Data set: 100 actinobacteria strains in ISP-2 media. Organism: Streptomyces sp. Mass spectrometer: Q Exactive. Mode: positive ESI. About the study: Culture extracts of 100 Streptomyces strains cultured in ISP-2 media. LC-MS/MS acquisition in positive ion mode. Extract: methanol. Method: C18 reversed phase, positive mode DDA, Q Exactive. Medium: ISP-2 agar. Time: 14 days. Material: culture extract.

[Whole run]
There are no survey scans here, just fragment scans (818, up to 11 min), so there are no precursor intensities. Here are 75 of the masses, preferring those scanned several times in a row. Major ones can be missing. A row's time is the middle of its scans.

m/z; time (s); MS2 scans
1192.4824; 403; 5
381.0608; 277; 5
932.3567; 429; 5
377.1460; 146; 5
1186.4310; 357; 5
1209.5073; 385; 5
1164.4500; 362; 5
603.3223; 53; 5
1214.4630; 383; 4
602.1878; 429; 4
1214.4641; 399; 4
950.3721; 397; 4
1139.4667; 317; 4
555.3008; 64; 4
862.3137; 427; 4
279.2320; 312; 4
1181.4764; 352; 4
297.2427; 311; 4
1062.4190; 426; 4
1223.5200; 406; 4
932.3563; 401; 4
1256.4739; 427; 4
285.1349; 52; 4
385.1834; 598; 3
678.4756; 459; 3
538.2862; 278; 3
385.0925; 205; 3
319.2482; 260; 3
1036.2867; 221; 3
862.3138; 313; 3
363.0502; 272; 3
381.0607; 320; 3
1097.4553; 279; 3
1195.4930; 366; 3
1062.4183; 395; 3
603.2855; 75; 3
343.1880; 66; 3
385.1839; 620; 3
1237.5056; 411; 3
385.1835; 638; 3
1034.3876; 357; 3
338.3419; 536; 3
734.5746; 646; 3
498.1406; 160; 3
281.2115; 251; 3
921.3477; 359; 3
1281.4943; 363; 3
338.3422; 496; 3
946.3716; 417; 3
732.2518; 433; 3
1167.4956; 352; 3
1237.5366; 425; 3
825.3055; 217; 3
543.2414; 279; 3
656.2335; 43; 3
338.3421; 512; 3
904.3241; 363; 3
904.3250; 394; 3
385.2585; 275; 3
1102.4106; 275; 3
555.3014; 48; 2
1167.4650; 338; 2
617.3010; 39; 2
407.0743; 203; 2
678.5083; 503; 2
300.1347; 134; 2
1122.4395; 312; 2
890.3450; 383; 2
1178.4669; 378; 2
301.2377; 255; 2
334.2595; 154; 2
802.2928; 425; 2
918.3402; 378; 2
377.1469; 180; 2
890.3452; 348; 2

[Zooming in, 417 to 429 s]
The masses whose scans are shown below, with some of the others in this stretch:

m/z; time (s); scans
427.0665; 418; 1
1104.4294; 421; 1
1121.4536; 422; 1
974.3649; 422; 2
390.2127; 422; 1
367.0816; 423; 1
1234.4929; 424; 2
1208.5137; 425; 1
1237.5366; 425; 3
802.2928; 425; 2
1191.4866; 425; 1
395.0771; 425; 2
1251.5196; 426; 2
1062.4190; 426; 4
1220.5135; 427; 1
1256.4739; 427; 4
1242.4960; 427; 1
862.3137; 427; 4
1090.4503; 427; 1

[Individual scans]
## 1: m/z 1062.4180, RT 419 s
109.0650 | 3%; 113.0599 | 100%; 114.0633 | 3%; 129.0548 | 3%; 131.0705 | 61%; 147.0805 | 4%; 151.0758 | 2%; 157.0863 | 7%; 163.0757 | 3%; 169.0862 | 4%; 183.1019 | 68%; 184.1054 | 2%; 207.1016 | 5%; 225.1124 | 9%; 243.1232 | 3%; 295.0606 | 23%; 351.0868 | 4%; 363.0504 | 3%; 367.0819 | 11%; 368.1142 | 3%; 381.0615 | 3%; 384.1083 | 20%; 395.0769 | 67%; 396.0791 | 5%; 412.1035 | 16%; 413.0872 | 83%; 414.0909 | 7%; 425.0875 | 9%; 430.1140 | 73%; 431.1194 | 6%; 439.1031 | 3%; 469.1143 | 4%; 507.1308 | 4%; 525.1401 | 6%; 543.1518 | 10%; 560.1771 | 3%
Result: Fragments with one fitting formula: 157.0863 C8H13O3+, 131.0705 C6H11O3+, 113.0599 C6H9O2+. Formula: undetermined. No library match.

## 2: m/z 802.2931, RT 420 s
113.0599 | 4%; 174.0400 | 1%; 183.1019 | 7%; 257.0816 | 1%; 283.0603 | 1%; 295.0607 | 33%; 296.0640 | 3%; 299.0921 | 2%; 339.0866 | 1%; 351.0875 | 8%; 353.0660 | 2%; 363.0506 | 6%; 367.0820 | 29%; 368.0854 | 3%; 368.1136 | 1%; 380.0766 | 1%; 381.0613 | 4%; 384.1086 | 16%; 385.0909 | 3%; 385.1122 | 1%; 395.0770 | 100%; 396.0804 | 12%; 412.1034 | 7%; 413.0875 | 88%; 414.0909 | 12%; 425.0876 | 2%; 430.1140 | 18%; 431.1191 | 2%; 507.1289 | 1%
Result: Tentative composition C39H48NO17+. This ion alone may not settle the call. Estimated probability 0.85.
Peak formulas, by exact mass: m/z 430.1140 C21H20NO9+; m/z 413.0875 C21H17O9+; m/z 412.1034 C21H18NO8+; m/z 395.0770 C21H15O8+; m/z 384.1086 C20H18NO7+; m/z 367.0820 C20H15O7+; m/z 363.0506 C20H11O7+; m/z 351.0875 C20H15O6+; m/z 295.0607 C17H11O5+; m/z 183.1019 C10H15O3+; m/z 113.0599 C6H9O2+

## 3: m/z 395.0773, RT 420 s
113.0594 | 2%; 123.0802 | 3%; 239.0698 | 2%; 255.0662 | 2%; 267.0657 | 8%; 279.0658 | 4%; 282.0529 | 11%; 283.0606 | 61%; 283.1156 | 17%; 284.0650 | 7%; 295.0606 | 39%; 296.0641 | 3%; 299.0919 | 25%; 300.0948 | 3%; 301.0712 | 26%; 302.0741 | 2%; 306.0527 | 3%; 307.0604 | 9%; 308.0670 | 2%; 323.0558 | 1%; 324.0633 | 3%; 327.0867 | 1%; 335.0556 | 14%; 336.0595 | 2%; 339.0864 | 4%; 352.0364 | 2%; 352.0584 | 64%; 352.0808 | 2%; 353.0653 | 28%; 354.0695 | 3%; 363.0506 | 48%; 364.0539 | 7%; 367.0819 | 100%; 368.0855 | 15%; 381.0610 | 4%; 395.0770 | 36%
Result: Likely formula C21H14O8 ([M+H]+, ion C21H15O8+). Estimated probability 0.73.
Peak formulas, by exact mass: m/z 395.0770 C21H15O8+ (precursor); m/z 381.0610 C20H13O8+ loss of CH2; m/z 367.0819 C20H15O7+ loss of CO; m/z 363.0506 C20H11O7+ loss of CH4O; m/z 353.0653 C19H13O7+ loss of C2H2O; m/z 352.0584 C19H12O7+•; m/z 339.0864 C19H15O6+ loss of C2O2; m/z 335.0556 C19H11O6+ loss of C2H4O2; m/z 307.0604 C18H11O5+ loss of C3H4O3; m/z 295.0606 C17H11O5+; m/z 283.0606 C16H11O5+; m/z 282.0529 C16H10O5+•; m/z 279.0658 C17H11O4+; m/z 267.0657 C16H11O4+

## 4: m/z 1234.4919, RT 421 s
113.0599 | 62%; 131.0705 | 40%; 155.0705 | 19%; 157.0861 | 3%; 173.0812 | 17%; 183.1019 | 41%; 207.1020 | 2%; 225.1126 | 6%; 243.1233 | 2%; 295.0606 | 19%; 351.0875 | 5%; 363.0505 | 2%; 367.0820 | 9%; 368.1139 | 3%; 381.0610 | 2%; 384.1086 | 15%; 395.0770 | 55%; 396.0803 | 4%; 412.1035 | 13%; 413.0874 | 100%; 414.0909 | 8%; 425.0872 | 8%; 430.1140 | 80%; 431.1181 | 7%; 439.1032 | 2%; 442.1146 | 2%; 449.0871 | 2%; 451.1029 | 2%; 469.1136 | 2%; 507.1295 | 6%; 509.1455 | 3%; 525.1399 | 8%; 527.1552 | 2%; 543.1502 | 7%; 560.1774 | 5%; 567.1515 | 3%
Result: Fragments with one fitting formula: 155.0705 C8H11O3+, 131.0705 C6H11O3+, 113.0599 C6H9O2+. Formula: undetermined. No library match.

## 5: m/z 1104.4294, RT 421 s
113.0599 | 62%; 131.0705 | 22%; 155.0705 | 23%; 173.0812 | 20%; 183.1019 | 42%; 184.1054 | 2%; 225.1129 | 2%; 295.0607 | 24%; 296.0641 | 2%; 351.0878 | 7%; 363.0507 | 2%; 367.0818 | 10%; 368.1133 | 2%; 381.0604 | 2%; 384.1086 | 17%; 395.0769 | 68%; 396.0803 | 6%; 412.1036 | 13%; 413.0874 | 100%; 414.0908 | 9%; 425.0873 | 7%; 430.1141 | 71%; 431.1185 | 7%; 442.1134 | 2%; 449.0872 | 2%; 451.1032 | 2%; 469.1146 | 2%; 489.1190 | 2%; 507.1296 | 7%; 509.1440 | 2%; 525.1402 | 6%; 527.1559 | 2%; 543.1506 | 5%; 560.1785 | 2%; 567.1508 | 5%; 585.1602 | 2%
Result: Fragments with one fitting formula: 155.0705 C8H11O3+, 131.0705 C6H11O3+, 113.0599 C6H9O2+. Formula: undetermined. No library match.

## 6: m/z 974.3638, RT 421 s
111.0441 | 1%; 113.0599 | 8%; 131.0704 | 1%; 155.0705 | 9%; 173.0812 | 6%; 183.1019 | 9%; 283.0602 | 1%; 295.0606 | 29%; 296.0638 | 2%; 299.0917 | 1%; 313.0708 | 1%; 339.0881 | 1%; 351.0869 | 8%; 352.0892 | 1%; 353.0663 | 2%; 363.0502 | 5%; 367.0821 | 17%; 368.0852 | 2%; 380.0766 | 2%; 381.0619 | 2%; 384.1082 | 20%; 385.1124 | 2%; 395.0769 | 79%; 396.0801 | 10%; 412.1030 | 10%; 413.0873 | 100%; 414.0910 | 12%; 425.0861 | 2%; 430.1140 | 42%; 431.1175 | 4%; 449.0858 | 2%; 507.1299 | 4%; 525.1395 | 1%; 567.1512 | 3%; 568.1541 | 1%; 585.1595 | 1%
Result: Fragments with one fitting formula: 155.0705 C8H11O3+, 113.0599 C6H9O2+. Formula: undetermined. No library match.

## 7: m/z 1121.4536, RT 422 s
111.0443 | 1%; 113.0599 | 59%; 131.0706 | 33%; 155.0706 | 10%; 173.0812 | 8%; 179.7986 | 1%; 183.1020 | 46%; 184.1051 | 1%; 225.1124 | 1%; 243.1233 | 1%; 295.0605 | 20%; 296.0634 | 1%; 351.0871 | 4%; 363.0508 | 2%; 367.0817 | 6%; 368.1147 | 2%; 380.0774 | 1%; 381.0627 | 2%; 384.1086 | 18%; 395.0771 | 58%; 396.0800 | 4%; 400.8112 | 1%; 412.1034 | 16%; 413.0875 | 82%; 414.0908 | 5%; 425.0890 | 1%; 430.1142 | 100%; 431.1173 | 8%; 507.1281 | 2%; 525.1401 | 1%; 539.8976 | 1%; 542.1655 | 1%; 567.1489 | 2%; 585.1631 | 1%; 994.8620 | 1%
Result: Fragments with one fitting formula: 155.0706 C8H11O3+, 131.0706 C6H11O3+, 113.0599 C6H9O2+. Formula: undetermined. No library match.

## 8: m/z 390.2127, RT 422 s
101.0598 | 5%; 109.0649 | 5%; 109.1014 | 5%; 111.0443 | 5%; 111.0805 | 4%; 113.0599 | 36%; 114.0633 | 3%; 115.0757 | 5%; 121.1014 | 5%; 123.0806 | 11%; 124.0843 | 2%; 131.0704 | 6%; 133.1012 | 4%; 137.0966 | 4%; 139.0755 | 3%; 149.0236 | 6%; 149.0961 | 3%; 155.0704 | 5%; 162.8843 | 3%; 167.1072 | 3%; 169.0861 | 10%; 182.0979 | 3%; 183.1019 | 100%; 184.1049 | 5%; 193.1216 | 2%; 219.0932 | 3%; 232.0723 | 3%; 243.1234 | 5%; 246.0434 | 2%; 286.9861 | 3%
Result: Tentative composition C18H32NO8+. Estimated probability 0.75.
Peak formulas, by exact mass: m/z 243.1234 C12H19O5+; m/z 183.1019 C10H15O3+; m/z 169.0861 C9H13O3+; m/z 155.0704 C8H11O3+; m/z 149.0236 C8H5O3+; m/z 133.1012 C10H13+; m/z 131.0704 C6H11O3+; m/z 123.0806 C8H11O+; m/z 121.1014 C9H13+; m/z 115.0757 C6H11O2+; m/z 113.0599 C6H9O2+; m/z 111.0805 C7H11O+; m/z 111.0443 C6H7O2+; m/z 109.1014 C8H13+; m/z 109.0649 C7H9O+; m/z 101.0598 C5H9O2+

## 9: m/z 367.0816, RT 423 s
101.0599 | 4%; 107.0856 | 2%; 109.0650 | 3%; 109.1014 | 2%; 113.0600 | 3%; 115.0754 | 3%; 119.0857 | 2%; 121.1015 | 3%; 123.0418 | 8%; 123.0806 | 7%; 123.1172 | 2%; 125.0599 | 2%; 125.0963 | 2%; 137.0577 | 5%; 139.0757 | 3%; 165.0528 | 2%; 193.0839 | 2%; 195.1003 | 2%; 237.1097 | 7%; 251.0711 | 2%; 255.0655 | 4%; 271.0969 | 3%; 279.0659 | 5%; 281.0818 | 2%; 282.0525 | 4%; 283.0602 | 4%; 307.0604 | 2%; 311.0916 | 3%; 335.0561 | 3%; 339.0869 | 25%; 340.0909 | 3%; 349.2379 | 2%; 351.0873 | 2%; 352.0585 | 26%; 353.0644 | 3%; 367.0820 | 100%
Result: Likely formula C20H14O7 ([M+H]+, ion C20H15O7+). Estimated probability 0.75.
Peak formulas, by exact mass: m/z 367.0820 C20H15O7+ (precursor); m/z 352.0585 C19H12O7+•; m/z 339.0869 C19H15O6+ loss of CO; m/z 335.0561 C19H11O6+ loss of CH4O; m/z 311.0916 C18H15O5+ loss of C2O2; m/z 307.0604 C18H11O5+ loss of C2H4O2; m/z 283.0602 C16H11O5+ loss of C4H4O2; m/z 282.0525 C16H10O5+•; m/z 281.0818 C17H13O4+ loss of C3H2O3; m/z 279.0659 C17H11O4+ loss of C3H4O3; m/z 255.0655 C15H11O4+; m/z 251.0711 C16H11O3+

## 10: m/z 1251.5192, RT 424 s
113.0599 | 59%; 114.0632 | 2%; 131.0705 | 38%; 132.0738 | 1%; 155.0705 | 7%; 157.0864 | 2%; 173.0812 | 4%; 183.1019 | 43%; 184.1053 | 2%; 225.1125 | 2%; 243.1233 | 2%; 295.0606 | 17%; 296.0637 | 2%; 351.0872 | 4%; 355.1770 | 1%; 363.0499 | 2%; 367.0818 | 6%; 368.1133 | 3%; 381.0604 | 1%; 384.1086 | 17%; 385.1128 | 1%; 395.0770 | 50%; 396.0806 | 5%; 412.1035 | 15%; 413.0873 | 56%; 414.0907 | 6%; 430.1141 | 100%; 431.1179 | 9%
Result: Fragments with one fitting formula: 155.0705 C8H11O3+, 131.0705 C6H11O3+, 113.0599 C6H9O2+. Formula: undetermined. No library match.

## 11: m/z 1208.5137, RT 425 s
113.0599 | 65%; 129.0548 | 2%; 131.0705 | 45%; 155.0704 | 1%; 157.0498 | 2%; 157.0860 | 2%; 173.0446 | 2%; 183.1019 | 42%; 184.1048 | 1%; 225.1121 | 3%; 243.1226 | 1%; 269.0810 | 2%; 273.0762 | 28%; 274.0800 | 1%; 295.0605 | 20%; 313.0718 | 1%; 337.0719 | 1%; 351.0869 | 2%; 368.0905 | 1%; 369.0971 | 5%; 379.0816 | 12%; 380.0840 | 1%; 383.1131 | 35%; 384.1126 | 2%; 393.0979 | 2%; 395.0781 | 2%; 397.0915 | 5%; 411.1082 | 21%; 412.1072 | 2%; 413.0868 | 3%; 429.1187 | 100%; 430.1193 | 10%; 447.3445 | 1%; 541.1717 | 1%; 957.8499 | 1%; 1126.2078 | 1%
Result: Fragments with one fitting formula: 131.0705 C6H11O3+, 113.0599 C6H9O2+. Formula: undetermined. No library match.

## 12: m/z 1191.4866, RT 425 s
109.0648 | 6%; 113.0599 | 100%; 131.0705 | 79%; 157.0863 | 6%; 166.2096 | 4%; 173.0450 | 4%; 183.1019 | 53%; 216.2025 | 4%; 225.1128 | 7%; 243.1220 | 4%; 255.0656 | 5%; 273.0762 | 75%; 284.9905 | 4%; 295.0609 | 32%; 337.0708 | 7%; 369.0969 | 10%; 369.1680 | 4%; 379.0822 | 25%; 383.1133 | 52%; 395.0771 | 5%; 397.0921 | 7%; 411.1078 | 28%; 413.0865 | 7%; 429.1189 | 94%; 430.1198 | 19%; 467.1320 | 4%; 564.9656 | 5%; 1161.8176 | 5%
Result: Tentative composition C58H79O26+. Estimated probability 0.58.
Peak formulas, by exact mass: m/z 429.1189 C22H21O9+; m/z 413.0865 C21H17O9+; m/z 411.1078 C22H19O8+; m/z 397.0921 C21H17O8+; m/z 395.0771 C21H15O8+; m/z 383.1133 C21H19O7+; m/z 379.0822 C21H15O7+; m/z 369.0969 C20H17O7+; m/z 337.0708 C19H13O6+; m/z 295.0609 C17H11O5+; m/z 273.0762 C15H13O5+; m/z 255.0656 C15H11O4+; m/z 243.1220 C12H19O5+; m/z 225.1128 C12H17O4+; m/z 183.1019 C10H15O3+; m/z 173.0450 C7H9O5+; m/z 157.0863 C8H13O3+; m/z 131.0705 C6H11O3+; m/z 113.0599 C6H9O2+; m/z 109.0648 C7H9O+

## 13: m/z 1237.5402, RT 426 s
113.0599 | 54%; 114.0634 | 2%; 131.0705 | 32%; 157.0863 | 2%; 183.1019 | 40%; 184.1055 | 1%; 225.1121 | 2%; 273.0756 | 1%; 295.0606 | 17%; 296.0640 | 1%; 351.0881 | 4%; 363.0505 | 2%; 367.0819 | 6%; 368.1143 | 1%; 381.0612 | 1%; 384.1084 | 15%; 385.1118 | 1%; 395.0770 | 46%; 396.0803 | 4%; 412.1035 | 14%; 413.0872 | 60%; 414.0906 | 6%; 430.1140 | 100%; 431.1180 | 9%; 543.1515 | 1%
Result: Fragments with one fitting formula: 131.0705 C6H11O3+, 113.0599 C6H9O2+. Formula: undetermined. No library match.

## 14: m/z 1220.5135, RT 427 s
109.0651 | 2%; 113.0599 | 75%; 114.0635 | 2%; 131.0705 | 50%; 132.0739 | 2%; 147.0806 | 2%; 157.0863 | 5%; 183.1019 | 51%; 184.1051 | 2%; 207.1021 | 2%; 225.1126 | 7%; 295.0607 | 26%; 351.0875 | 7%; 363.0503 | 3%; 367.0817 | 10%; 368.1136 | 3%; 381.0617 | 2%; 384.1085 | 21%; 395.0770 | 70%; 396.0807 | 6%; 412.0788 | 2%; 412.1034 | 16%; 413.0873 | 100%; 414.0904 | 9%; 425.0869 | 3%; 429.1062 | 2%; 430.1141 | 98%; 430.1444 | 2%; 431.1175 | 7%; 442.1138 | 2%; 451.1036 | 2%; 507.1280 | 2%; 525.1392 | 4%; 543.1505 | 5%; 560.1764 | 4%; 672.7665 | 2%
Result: Fragments with one fitting formula: 131.0705 C6H11O3+, 113.0599 C6H9O2+. Formula: undetermined. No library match.

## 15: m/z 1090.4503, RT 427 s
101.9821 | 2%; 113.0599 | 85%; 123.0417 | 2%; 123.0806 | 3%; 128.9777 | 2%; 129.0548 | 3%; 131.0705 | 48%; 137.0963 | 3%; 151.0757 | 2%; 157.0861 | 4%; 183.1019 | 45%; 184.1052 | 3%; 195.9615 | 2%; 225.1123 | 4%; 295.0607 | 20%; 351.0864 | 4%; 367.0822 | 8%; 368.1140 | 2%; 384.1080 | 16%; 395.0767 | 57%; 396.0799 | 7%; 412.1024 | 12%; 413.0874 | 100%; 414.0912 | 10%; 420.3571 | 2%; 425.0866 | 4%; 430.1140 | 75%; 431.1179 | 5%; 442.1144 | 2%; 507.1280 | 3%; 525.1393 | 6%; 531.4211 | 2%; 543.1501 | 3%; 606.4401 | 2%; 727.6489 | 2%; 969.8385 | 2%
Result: Fragments with one fitting formula: 131.0705 C6H11O3+, 113.0599 C6H9O2+. Formula: undetermined. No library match.

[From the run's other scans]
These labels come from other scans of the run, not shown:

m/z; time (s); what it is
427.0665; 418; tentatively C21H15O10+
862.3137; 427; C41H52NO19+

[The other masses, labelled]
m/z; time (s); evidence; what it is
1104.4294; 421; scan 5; unlabelled
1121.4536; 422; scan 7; unlabelled
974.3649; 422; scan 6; unlabelled
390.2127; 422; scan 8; tentatively C18H32NO8+
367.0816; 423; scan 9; probably C20H14O7 [M+H]+
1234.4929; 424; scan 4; unlabelled
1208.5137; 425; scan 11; unlabelled
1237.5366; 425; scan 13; unlabelled
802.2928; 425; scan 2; tentatively C39H48NO17+
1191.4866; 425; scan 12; tentatively C58H79O26+
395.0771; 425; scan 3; probably C21H14O8 [M+H]+
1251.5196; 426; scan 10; unlabelled
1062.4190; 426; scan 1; unlabelled
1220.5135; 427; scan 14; unlabelled
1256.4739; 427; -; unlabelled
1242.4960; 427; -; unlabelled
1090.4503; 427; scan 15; unlabelled